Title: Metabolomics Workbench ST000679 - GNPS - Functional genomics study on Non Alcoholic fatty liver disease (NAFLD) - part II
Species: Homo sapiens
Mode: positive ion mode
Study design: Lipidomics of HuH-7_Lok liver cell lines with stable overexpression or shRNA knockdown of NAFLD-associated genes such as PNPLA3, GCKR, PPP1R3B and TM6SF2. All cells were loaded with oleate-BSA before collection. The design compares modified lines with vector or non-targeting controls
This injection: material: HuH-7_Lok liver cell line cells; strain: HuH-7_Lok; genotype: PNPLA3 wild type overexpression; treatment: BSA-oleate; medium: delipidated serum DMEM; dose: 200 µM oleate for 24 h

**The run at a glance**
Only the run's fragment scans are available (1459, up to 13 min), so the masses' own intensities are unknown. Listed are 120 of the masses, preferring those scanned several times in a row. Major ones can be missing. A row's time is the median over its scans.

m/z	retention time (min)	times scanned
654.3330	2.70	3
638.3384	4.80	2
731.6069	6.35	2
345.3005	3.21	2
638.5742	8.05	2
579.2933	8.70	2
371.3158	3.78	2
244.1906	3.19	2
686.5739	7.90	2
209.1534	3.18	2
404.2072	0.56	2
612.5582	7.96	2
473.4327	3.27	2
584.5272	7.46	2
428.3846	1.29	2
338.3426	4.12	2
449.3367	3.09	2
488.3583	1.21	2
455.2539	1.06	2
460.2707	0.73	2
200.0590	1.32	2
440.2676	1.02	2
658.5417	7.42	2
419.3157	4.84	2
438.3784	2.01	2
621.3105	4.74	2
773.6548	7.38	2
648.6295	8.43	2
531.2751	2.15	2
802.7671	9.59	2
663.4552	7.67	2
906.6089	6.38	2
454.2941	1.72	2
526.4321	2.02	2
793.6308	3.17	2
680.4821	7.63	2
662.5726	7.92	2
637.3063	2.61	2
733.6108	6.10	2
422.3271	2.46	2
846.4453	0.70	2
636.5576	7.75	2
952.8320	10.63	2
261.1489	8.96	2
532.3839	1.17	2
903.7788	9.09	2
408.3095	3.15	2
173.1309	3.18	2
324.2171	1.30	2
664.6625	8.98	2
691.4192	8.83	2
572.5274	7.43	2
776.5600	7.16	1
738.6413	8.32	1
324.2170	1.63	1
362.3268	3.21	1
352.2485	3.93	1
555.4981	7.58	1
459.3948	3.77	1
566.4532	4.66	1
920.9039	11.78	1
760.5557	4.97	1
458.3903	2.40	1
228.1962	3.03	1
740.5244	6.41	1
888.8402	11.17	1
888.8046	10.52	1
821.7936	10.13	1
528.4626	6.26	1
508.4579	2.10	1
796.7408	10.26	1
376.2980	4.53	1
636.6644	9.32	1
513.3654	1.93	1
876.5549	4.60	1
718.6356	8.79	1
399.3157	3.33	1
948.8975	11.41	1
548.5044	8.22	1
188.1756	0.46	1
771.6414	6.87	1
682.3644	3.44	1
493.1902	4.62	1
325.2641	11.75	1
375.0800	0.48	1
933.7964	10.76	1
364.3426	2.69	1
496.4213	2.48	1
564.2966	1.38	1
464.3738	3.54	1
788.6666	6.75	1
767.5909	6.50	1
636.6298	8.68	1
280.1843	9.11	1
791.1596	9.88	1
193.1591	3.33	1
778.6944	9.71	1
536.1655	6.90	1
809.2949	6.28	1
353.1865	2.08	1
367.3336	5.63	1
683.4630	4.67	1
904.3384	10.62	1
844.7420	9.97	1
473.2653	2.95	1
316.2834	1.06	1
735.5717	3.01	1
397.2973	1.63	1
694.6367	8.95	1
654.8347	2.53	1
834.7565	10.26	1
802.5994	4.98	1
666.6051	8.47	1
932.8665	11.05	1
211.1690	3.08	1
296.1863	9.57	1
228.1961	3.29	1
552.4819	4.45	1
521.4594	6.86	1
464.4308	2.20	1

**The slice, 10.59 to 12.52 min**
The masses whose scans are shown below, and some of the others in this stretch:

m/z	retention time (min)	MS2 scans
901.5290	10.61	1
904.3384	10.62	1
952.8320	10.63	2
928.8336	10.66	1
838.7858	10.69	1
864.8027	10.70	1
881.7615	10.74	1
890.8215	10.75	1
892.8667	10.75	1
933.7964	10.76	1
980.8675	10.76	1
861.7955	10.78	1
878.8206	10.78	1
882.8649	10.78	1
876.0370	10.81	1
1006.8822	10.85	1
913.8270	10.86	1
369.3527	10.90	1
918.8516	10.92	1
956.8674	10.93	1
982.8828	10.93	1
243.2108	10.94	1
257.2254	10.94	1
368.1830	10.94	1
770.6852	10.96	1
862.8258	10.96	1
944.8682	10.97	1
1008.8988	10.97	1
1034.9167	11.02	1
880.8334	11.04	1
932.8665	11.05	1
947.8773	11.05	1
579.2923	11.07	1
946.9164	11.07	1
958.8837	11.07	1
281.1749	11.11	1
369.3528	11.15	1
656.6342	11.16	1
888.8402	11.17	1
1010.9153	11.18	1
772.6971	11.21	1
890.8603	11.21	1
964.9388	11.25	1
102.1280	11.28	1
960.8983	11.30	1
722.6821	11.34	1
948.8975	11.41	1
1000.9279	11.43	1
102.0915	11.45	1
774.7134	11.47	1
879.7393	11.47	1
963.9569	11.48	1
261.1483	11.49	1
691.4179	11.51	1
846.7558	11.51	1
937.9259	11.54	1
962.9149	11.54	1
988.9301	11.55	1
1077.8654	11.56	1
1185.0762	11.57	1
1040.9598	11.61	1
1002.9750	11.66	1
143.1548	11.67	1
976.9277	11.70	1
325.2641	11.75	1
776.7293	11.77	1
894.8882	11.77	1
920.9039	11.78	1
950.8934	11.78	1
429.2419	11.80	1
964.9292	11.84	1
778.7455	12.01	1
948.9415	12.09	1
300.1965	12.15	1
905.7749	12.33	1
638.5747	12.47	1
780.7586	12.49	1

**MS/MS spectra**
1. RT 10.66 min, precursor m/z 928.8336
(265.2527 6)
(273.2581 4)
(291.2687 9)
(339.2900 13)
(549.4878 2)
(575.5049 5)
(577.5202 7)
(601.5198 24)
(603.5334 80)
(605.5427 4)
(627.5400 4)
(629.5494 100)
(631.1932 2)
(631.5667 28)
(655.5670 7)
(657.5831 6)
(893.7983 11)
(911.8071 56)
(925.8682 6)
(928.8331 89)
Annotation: Level 3: TG 56:4 | C59H106O6 | [M+NH4]+. Sum composition; the individual chains are not resolved.
Fragment ions:
- m/z 265.2527 C18H33O+
- m/z 291.2687 C20H35O+
- m/z 339.2900 C21H39O3+
- m/z 575.5049 C37H67O4+
- m/z 577.5202 C37H69O4+
- m/z 601.5198 C39H69O4+
- m/z 603.5334 C39H71O4+
- m/z 629.5494 C41H73O4+
- m/z 631.5667 C41H75O4+
- m/z 655.5670 C43H75O4+
- m/z 657.5831 C43H77O4+
- m/z 893.7983 C59H105O5+ (loss of H2O + NH3)
- m/z 911.8071 C59H107O6+ (loss of NH3)
- m/z 928.8331 precursor

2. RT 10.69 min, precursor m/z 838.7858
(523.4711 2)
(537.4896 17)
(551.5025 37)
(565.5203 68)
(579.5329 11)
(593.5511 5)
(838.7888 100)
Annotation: triacylglycerol; TG 49:0; C52H100O6; [M+NH4]+.
Fragment ions:
- m/z 537.4896 C34H65O4+
- m/z 551.5025 C35H67O4+
- m/z 565.5203 C36H69O4+
- m/z 579.5329 C37H71O4+
- m/z 593.5511 C38H73O4+
- m/z 838.7888 precursor

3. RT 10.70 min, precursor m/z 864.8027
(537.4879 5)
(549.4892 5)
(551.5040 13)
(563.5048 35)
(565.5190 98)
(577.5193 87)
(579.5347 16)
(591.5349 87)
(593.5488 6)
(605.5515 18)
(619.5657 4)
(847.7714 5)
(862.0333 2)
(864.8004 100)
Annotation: triacylglycerol; TG 51:1; C54H102O6; [M+NH4]+. Only the total of carbons and double bonds is known.
Fragment ions:
- m/z 537.4879 C34H65O4+
- m/z 549.4892 C35H65O4+
- m/z 551.5040 C35H67O4+
- m/z 563.5048 C36H67O4+
- m/z 565.5190 C36H69O4+
- m/z 577.5193 C37H69O4+
- m/z 579.5347 C37H71O4+
- m/z 591.5349 C38H71O4+
- m/z 593.5488 C38H73O4+
- m/z 605.5515 C39H73O4+
- m/z 847.7714 C54H103O6+ (loss of NH3)
- m/z 864.8004 precursor

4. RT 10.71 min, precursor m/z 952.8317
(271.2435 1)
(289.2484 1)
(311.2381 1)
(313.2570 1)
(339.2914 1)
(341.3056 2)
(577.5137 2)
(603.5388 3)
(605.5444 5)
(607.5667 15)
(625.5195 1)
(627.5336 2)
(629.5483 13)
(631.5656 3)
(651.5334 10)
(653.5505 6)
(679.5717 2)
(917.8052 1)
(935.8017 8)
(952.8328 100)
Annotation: Ion formula C61H110NO6+; adduct and structure open. Estimated probability 0.99.
Fragment ions:
- m/z 271.2435 C20H31+
- m/z 311.2381 C22H31O+
- m/z 341.3056 C21H41O3+
- m/z 603.5388 C42H69NO+•
- m/z 607.5667 C39H75O4+
- m/z 625.5195 C41H69O4+
- m/z 627.5336 C41H71O4+
- m/z 629.5483 C41H73O4+
- m/z 631.5656 C41H75O4+
- m/z 651.5334 C43H71O4+
- m/z 653.5505 C43H73O4+
- m/z 679.5717 C41H77NO6+•
- m/z 935.8017 C61H107O6+ (loss of NH3)
- m/z 952.8328 precursor

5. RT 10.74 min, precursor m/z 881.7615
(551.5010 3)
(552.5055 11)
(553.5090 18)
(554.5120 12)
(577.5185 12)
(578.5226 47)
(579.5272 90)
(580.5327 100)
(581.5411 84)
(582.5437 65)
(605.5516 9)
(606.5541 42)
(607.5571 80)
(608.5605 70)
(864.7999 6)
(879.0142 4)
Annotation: Ion formula probably C55H102NaO6+. Another ion of the same compound would help confirm this.

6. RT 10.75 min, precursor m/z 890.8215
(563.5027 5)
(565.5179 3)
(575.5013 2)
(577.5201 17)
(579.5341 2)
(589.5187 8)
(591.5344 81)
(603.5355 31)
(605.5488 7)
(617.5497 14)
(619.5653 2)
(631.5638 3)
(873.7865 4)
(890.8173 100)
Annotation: [M+NH4]+ of TG 53:2, C56H104O6 (rule-based lipid annotation). Only the total of carbons and double bonds is known.
Fragment ions:
- m/z 563.5027 C36H67O4+
- m/z 577.5201 C37H69O4+
- m/z 589.5187 C38H69O4+
- m/z 591.5344 C38H71O4+
- m/z 603.5355 C39H71O4+
- m/z 605.5488 C39H73O4+
- m/z 617.5497 C40H73O4+
- m/z 873.7865 C56H105O6+ (loss of NH3)
- m/z 890.8173 precursor

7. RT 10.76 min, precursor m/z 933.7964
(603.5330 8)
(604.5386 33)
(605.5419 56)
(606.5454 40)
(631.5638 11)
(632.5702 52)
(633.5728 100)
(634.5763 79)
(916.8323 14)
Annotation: Ion formula probably C61H105O6+.

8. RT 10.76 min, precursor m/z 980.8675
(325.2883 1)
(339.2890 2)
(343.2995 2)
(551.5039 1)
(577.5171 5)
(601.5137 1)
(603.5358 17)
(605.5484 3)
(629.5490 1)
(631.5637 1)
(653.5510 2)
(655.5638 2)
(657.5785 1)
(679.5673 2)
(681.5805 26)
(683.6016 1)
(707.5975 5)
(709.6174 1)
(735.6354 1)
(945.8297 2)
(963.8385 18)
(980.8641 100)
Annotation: triacylglycerol; TG 60:6; C63H110O6; [M+NH4]+. Sum composition; the individual chains are not resolved.
Fragment ions:
- m/z 339.2890 C21H39O3+
- m/z 343.2995 C24H39O+
- m/z 577.5171 C37H69O4+
- m/z 603.5358 C39H71O4+
- m/z 605.5484 C39H73O4+
- m/z 629.5490 C41H73O4+
- m/z 653.5510 C43H73O4+
- m/z 655.5638 C43H75O4+
- m/z 657.5785 C43H77O4+
- m/z 679.5673 C45H75O4+
- m/z 681.5805 C45H77O4+
- m/z 683.6016 C45H79O4+
- m/z 707.5975 C47H79O4+
- m/z 945.8297 C63H109O5+ (loss of H2O + NH3)
- m/z 963.8385 C63H111O6+ (loss of NH3)
- m/z 980.8641 precursor

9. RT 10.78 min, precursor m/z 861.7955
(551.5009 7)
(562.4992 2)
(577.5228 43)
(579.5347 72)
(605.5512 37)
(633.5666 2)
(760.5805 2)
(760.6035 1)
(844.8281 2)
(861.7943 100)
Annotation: Ion formula probably C55H105O6+.
Fragment ions:
- m/z 551.5009 C35H67O4+
- m/z 579.5347 C37H71O4+
- m/z 605.5512 C39H73O4+
- m/z 861.7943 precursor

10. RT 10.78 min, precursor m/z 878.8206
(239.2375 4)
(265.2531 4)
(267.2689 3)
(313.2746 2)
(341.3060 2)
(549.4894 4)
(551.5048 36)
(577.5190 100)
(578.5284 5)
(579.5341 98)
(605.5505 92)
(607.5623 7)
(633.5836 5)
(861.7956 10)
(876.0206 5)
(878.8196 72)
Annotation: Level 3: TG 52:1 | C55H104O6 | [M+NH4]+. Sum composition; the individual chains are not resolved.
Fragment ions:
- m/z 239.2375 C16H31O+
- m/z 265.2531 C18H33O+
- m/z 549.4894 C35H65O4+
- m/z 551.5048 C35H67O4+
- m/z 577.5190 C37H69O4+
- m/z 579.5341 C37H71O4+
- m/z 605.5505 C39H73O4+
- m/z 633.5836 C41H77O4+
- m/z 861.7956 C55H105O6+ (loss of NH3)
- m/z 878.8196 precursor

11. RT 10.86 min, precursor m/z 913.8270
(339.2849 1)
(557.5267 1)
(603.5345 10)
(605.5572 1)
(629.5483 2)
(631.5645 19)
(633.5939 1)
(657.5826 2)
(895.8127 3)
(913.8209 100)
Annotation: Ion formula probably C57H110NaO6+.
Fragment ions:
- m/z 629.5483 C39H74NaO4+
- m/z 657.5826 C41H78NaO4+
- m/z 895.8127 C57H108NaO5+ (loss of H2O)
- m/z 913.8209 precursor

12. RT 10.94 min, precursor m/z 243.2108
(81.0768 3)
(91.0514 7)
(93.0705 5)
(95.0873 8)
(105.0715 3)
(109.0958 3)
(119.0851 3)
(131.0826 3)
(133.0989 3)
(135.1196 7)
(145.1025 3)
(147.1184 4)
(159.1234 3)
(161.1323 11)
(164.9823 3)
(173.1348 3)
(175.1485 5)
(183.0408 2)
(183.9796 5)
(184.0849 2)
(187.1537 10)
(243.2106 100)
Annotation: Ion formula probably C18H27+. May be an in-source fragment.

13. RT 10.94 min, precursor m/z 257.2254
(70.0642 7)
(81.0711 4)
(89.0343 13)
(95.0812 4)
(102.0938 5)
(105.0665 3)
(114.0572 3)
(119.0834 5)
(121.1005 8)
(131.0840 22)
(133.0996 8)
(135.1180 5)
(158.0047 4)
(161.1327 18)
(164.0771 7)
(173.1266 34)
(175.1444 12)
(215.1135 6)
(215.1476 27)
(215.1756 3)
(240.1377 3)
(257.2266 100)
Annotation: By mass alone: 161.1327 C12H17+, 121.1005 C9H13+.

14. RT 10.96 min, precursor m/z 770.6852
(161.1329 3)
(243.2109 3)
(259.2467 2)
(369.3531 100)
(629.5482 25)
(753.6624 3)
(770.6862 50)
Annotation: Tentatively the lipid CE 26:6 (C53H84O2, [M+NH4]+). Estimated probability 0.62.
Fragment ions:
- m/z 369.3531 C27H45+
- m/z 770.6862 precursor

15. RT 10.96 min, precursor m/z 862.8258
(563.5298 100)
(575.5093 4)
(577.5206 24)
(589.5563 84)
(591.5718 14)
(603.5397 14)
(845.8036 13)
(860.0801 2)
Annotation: Ion formula probably C55H108NO5+. Another ion of the same compound would help confirm this. Estimated probability 0.86.
Fragment ions:
- m/z 577.5206 C37H69O4+
- m/z 589.5563 C39H73O3+
- m/z 591.5718 C39H75O3+

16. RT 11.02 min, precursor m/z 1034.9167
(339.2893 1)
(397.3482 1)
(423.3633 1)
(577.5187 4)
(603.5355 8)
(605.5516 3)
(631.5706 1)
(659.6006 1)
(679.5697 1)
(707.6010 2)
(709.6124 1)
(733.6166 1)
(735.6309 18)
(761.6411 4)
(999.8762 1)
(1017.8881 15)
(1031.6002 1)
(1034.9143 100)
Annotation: Ion C67H120NO6+, likely [M+NH4]+ of C67H116O6; structure open. Estimated probability 0.90.
Fragment ions:
- m/z 397.3482 C28H45O+
- m/z 577.5187 C37H69O4+
- m/z 603.5355 C39H71O4+
- m/z 605.5516 C39H73O4+
- m/z 707.6010 C47H79O4+
- m/z 733.6166 C49H81O4+
- m/z 735.6309 C49H83O4+
- m/z 761.6411 C51H85O4+
- m/z 999.8762 C67H115O5+ (loss of H2O + NH3)
- m/z 1017.8881 C67H117O6+ (loss of NH3)
- m/z 1034.9143 precursor

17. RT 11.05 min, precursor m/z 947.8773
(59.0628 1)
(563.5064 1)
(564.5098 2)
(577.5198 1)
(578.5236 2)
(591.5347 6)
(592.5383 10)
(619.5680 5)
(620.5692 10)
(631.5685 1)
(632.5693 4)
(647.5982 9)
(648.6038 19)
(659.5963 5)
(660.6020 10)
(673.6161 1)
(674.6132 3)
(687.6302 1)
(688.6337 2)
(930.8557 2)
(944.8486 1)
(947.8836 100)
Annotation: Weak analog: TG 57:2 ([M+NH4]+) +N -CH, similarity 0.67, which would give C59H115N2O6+.

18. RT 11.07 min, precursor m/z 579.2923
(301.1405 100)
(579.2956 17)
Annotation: Ion formula probably C32H44NaO8+. This scan alone may not settle the call. Estimated probability 0.79.
Fragment ions:
- m/z 301.1405 C16H22NaO4+
- m/z 579.2956 precursor

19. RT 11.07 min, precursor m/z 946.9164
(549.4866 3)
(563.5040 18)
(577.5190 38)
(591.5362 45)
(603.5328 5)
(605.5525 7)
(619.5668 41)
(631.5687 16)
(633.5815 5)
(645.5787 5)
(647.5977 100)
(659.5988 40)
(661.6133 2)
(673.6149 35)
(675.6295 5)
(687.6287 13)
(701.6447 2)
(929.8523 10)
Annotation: Ion formula probably C61H120NO5+.
Fragment ions:
- m/z 563.5040 C36H67O4+
- m/z 577.5190 C37H69O4+
- m/z 591.5362 C38H71O4+
- m/z 605.5525 C39H73O4+
- m/z 619.5668 C40H75O4+
- m/z 633.5815 C41H77O4+
- m/z 647.5977 C42H79O4+
- m/z 675.6295 C44H83O4+

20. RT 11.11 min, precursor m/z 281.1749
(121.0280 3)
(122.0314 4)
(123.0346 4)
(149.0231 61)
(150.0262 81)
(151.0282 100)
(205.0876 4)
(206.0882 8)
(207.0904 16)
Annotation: Ion formula probably C16H25O4+. The call may need more than this one scan. Much of the strong signal is not assigned to this ion.

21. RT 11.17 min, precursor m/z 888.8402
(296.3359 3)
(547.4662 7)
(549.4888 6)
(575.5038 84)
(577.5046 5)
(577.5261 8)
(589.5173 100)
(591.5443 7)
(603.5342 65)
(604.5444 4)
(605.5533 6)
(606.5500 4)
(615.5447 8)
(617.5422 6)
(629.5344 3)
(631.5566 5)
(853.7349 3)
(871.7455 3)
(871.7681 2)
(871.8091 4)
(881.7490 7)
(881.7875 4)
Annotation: Ion C57H110NO5+, likely [M+NH4]+ of C57H106O5; structure open. Estimated probability 0.89. Class: Glycerolipids.
Fragment ions:
- m/z 549.4888 C35H65O4+
- m/z 575.5038 C37H67O4+
- m/z 589.5173 C38H69O4+
- m/z 603.5342 C39H71O4+
- m/z 605.5533 C39H73O4+
- m/z 871.8091 C57H107O5+ (loss of NH3)

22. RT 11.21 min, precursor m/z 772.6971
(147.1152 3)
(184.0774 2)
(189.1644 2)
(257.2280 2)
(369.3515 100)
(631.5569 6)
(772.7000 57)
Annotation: Probably CE 26:5, C53H86O2, as [M+NH4]+. Estimated probability 0.72.
Fragment ions:
- m/z 369.3515 C27H45+
- m/z 772.7000 precursor

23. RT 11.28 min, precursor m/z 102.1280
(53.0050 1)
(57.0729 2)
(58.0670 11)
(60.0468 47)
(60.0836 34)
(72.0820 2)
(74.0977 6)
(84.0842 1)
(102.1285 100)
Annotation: Ion formula probably C6H16N+. May be an in-source fragment.

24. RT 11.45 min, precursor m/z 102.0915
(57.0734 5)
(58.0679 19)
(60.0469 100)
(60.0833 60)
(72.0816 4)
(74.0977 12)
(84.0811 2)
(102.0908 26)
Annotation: Ion formula probably C5H12NO+.

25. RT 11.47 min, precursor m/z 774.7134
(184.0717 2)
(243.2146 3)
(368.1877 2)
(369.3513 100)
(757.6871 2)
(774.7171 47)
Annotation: Tentatively the lipid CE 26:4 (C53H88O2, [M+NH4]+). Estimated probability 0.65.
Fragment ions:
- m/z 369.3513 C27H45+
- m/z 774.7171 precursor

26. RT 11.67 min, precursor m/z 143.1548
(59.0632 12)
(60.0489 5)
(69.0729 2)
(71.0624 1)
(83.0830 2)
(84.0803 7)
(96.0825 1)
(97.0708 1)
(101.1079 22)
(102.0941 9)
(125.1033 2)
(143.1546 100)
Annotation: Ion C8H19N2+, likely [M+H]+ of C8H18N2; structure open. Estimated probability 0.87.
Ranked candidates for C8H18N2 [M+H]+:
- 0.06 N,N'-di(propan-2-yl)ethene-1,2-diamine, CC(C)NC=CNC(C)C
- 0.06 N,N'-di(propan-2-yl)ethanimidamide, CC(=NC(C)C)NC(C)C
- 0.88 something else
Fragment ions:
- m/z 84.0803 C5H10N+ (loss of C3H9N)
- m/z 101.1079 C5H13N2+ (loss of C3H6)
- m/z 143.1546 precursor

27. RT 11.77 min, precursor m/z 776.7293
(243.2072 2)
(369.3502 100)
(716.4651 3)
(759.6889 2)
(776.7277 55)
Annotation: Tentatively the lipid CE 26:3 (C53H90O2, [M+NH4]+). Estimated probability 0.71.
Fragment ions:
- m/z 369.3502 C27H45+
- m/z 776.7277 precursor

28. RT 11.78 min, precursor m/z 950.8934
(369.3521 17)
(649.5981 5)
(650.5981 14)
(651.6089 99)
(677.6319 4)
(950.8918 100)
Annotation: Ion formula probably C63H116NO4+. Estimated probability 0.53.
Ranked candidates for C63H112O4 [M+NH4]+:
- 0.11 CCCCCCCCC=CCCCCCCCC(=O)OC(CCCCCC)CCCCCCCCCCC(=O)OC1CCC2(C)C(=CCC3C2CCC2(C)C(C(C)CCCC(C)C)CCC32)C1 (in silico)
- 0.89 something else
Fragment ions:
- m/z 369.3521 C27H45+
- m/z 650.5981 C45H78O2+•
- m/z 651.6089 C45H79O2+
- m/z 950.8918 precursor

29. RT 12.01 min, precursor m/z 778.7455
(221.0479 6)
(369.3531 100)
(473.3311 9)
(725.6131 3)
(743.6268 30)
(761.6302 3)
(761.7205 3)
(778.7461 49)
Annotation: Ion C53H96NO2+, likely [M+NH4]+ of C53H92O2; structure open. Estimated probability 0.94.
Fragment ions:
- m/z 369.3531 C27H45+
- m/z 778.7461 precursor

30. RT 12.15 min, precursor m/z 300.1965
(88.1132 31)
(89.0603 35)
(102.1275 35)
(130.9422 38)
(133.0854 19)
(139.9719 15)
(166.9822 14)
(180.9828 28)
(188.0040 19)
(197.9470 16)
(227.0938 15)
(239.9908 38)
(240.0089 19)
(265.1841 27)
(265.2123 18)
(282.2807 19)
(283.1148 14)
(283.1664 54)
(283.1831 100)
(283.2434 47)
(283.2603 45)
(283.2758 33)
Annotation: Ion formula probably C19H26NO2+. Much of the strong signal is not assigned to this ion.

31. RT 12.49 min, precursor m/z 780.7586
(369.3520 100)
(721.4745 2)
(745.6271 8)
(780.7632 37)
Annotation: Probably CE 26:1, C53H94O2, as [M+NH4]+. Estimated probability 0.76.
Fragment ions:
- m/z 369.3520 C27H45+
- m/z 780.7632 precursor

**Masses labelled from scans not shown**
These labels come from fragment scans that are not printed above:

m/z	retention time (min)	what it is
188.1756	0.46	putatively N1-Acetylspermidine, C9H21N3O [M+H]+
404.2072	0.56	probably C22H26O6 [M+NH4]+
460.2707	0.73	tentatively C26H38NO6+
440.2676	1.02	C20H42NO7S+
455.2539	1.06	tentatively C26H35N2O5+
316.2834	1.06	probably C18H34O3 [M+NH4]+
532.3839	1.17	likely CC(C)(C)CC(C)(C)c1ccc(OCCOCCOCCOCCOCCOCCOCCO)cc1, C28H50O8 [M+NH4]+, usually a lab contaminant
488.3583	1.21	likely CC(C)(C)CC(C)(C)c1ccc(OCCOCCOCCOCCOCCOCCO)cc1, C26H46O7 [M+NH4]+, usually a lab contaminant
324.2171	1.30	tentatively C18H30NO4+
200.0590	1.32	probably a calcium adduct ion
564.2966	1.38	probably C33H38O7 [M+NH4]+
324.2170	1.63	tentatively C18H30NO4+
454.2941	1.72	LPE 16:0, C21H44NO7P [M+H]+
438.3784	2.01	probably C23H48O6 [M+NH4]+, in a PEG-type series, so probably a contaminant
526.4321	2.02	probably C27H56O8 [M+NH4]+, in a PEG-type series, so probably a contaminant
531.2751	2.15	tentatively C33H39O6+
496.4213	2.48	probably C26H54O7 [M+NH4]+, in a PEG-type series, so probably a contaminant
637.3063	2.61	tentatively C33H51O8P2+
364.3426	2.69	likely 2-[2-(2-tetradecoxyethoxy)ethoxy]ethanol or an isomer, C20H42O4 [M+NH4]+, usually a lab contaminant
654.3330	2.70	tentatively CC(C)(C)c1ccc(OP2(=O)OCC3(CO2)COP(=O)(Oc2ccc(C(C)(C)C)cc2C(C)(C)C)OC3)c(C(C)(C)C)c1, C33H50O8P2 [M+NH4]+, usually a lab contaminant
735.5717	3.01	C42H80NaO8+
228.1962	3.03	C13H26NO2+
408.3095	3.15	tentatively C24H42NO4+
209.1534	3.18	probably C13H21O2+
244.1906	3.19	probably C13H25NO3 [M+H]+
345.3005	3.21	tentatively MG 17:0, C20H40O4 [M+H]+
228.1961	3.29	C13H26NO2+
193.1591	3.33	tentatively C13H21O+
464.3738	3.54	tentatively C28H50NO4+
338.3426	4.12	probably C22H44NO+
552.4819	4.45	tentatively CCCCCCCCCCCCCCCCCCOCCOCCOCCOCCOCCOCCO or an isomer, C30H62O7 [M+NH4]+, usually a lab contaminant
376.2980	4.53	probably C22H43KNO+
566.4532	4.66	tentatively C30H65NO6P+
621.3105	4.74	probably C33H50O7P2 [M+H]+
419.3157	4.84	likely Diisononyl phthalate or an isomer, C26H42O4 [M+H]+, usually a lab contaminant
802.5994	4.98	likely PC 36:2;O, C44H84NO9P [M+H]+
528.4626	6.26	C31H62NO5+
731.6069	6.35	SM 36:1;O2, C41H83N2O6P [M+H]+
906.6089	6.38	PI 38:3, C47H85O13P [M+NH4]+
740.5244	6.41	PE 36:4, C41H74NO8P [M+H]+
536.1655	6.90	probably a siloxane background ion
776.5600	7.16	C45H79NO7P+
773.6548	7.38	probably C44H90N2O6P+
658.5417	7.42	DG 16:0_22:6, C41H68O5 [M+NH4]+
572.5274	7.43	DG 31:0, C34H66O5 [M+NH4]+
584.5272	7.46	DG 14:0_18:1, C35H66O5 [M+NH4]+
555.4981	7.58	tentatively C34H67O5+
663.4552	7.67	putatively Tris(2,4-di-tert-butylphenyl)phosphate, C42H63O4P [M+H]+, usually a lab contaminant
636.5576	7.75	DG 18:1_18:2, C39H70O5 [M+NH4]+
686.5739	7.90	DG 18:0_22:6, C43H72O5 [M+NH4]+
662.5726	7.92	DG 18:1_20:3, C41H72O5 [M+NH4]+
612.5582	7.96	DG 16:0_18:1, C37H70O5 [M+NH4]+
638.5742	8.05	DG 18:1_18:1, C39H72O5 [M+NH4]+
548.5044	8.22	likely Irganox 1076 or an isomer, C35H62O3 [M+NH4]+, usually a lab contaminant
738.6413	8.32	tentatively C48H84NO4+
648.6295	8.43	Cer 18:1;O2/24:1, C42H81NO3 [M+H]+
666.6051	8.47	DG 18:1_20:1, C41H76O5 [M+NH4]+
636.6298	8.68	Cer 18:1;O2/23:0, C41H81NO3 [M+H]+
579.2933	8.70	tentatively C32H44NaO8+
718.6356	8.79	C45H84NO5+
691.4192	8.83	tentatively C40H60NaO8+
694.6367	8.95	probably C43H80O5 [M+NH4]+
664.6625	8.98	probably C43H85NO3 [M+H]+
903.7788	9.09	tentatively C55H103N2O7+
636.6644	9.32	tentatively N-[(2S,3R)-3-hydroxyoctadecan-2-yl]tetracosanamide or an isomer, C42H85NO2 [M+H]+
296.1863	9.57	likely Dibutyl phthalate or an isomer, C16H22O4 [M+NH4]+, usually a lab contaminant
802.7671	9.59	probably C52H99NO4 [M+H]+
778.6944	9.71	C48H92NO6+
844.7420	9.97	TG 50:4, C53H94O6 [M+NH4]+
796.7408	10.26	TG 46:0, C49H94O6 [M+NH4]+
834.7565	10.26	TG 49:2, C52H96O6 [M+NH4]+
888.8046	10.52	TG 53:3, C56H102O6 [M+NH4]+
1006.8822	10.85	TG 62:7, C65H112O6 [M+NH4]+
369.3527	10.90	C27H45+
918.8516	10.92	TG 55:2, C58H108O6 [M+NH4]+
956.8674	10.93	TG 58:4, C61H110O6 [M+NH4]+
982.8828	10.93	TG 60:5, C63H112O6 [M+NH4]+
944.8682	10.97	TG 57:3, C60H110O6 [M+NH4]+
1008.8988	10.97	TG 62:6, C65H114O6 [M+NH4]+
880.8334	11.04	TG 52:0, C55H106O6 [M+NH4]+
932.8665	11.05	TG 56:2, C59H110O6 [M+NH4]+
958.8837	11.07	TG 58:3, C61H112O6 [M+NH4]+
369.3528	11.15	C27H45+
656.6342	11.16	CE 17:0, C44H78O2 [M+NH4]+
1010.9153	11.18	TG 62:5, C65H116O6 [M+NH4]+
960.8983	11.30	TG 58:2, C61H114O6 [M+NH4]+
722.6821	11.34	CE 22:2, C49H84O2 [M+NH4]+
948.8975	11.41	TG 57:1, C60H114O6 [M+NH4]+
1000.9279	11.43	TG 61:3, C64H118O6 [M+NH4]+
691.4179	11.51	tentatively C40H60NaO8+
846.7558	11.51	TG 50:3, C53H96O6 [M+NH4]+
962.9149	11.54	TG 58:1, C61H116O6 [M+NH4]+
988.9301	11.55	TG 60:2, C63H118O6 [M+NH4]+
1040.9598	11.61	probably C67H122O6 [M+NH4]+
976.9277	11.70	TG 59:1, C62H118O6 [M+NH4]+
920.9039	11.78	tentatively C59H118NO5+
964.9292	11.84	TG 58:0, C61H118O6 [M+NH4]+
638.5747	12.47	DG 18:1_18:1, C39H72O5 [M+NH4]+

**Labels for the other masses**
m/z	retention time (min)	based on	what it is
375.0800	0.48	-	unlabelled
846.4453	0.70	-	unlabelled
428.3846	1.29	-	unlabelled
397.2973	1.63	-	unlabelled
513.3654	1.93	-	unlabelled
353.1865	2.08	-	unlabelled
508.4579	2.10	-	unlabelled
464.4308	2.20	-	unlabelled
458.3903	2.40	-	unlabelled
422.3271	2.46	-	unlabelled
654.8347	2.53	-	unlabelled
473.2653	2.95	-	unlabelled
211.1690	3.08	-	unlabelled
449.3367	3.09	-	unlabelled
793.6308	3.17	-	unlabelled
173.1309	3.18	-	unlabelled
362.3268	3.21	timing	probably [M+NH4]+ of the molecule that gives 345.3005 (tentatively MG 17:0)
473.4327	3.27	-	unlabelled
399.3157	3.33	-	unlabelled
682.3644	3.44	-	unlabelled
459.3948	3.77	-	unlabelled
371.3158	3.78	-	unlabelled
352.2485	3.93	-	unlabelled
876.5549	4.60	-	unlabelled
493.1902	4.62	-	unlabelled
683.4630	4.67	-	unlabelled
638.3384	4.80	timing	probably [M+NH4]+ of the molecule that gives 621.3105 (C33H50O7P2)
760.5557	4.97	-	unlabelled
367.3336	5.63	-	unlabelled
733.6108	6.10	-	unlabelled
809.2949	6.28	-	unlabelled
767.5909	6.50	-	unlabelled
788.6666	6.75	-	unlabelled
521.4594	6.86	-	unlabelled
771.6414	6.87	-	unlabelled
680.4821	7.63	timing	probably [M+NH4]+ of the molecule that gives 663.4552 (putatively Tris(2,4-di-tert-butylphenyl)phosphate), usually a lab contaminant
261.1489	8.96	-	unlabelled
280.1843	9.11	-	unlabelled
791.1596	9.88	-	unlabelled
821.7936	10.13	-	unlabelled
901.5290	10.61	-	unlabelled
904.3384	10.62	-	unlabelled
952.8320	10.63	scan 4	C61H110NO6+
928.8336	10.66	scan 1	TG 56:4, C59H106O6 [M+NH4]+
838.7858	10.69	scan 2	TG 49:0, C52H100O6 [M+NH4]+
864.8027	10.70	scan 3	TG 51:1, C54H102O6 [M+NH4]+
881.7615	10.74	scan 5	tentatively C55H102NaO6+
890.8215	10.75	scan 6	TG 53:2, C56H104O6 [M+NH4]+
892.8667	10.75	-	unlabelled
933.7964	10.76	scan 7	tentatively C61H105O6+
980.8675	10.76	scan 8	TG 60:6, C63H110O6 [M+NH4]+
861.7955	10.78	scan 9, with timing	probably [M+H]+ of the molecule that gives 878.8206 (TG 52:1)
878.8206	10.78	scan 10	TG 52:1, C55H104O6 [M+NH4]+
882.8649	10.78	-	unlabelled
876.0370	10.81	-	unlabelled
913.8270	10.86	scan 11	tentatively C57H110NaO6+
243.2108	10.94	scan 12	tentatively C18H27+
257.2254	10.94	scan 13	unlabelled
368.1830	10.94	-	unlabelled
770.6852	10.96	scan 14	tentatively CE 26:6, C53H84O2 [M+NH4]+
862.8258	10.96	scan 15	tentatively C55H108NO5+
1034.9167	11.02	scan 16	probably C67H116O6 [M+NH4]+
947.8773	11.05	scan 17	unlabelled
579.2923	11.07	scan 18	tentatively C32H44NaO8+
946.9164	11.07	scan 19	tentatively C61H120NO5+
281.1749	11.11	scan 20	tentatively C16H25O4+ (the spectrum may be mixed)
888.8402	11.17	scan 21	probably C57H106O5 [M+NH4]+
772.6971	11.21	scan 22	likely CE 26:5, C53H86O2 [M+NH4]+
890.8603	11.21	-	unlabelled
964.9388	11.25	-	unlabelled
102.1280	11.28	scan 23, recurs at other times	tentatively C6H16N+ (perhaps background, or a peak's tail)
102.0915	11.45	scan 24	tentatively C5H12NO+
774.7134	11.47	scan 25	tentatively CE 26:4, C53H88O2 [M+NH4]+
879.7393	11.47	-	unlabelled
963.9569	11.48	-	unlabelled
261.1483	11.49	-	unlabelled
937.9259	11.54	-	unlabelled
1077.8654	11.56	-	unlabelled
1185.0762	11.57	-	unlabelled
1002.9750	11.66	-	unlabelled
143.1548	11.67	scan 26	probably C8H18N2 [M+H]+
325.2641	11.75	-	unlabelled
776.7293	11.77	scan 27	tentatively CE 26:3, C53H90O2 [M+NH4]+
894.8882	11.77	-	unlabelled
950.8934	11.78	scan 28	tentatively C63H116NO4+
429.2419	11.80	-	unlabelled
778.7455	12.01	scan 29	probably C53H92O2 [M+NH4]+
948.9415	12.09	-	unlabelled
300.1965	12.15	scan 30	tentatively C19H26NO2+ (the spectrum may be mixed)
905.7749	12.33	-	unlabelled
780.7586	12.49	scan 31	likely CE 26:1, C53H94O2 [M+NH4]+

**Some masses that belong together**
- At 3.21 min, 2 masses probably come from one molecule, tentatively MG 17:0 (C20H40O4): 345.3005 [M+H]+ and 362.3268 [M+NH4]+.
- At 4.74 min, 2 masses probably come from one molecule, C33H50O7P2: 621.3105 [M+H]+ and 638.3384 [M+NH4]+.
- At 7.67 min, 2 masses probably come from one molecule, putatively Tris(2,4-di-tert-butylphenyl)phosphate (C42H63O4P), usually a lab contaminant: 663.4552 [M+H]+ and 680.4821 [M+NH4]+.
- At 10.78 min, 2 masses probably come from one molecule, TG 52:1 (C55H104O6): 878.8206 [M+NH4]+ and 861.7955 [M+H]+.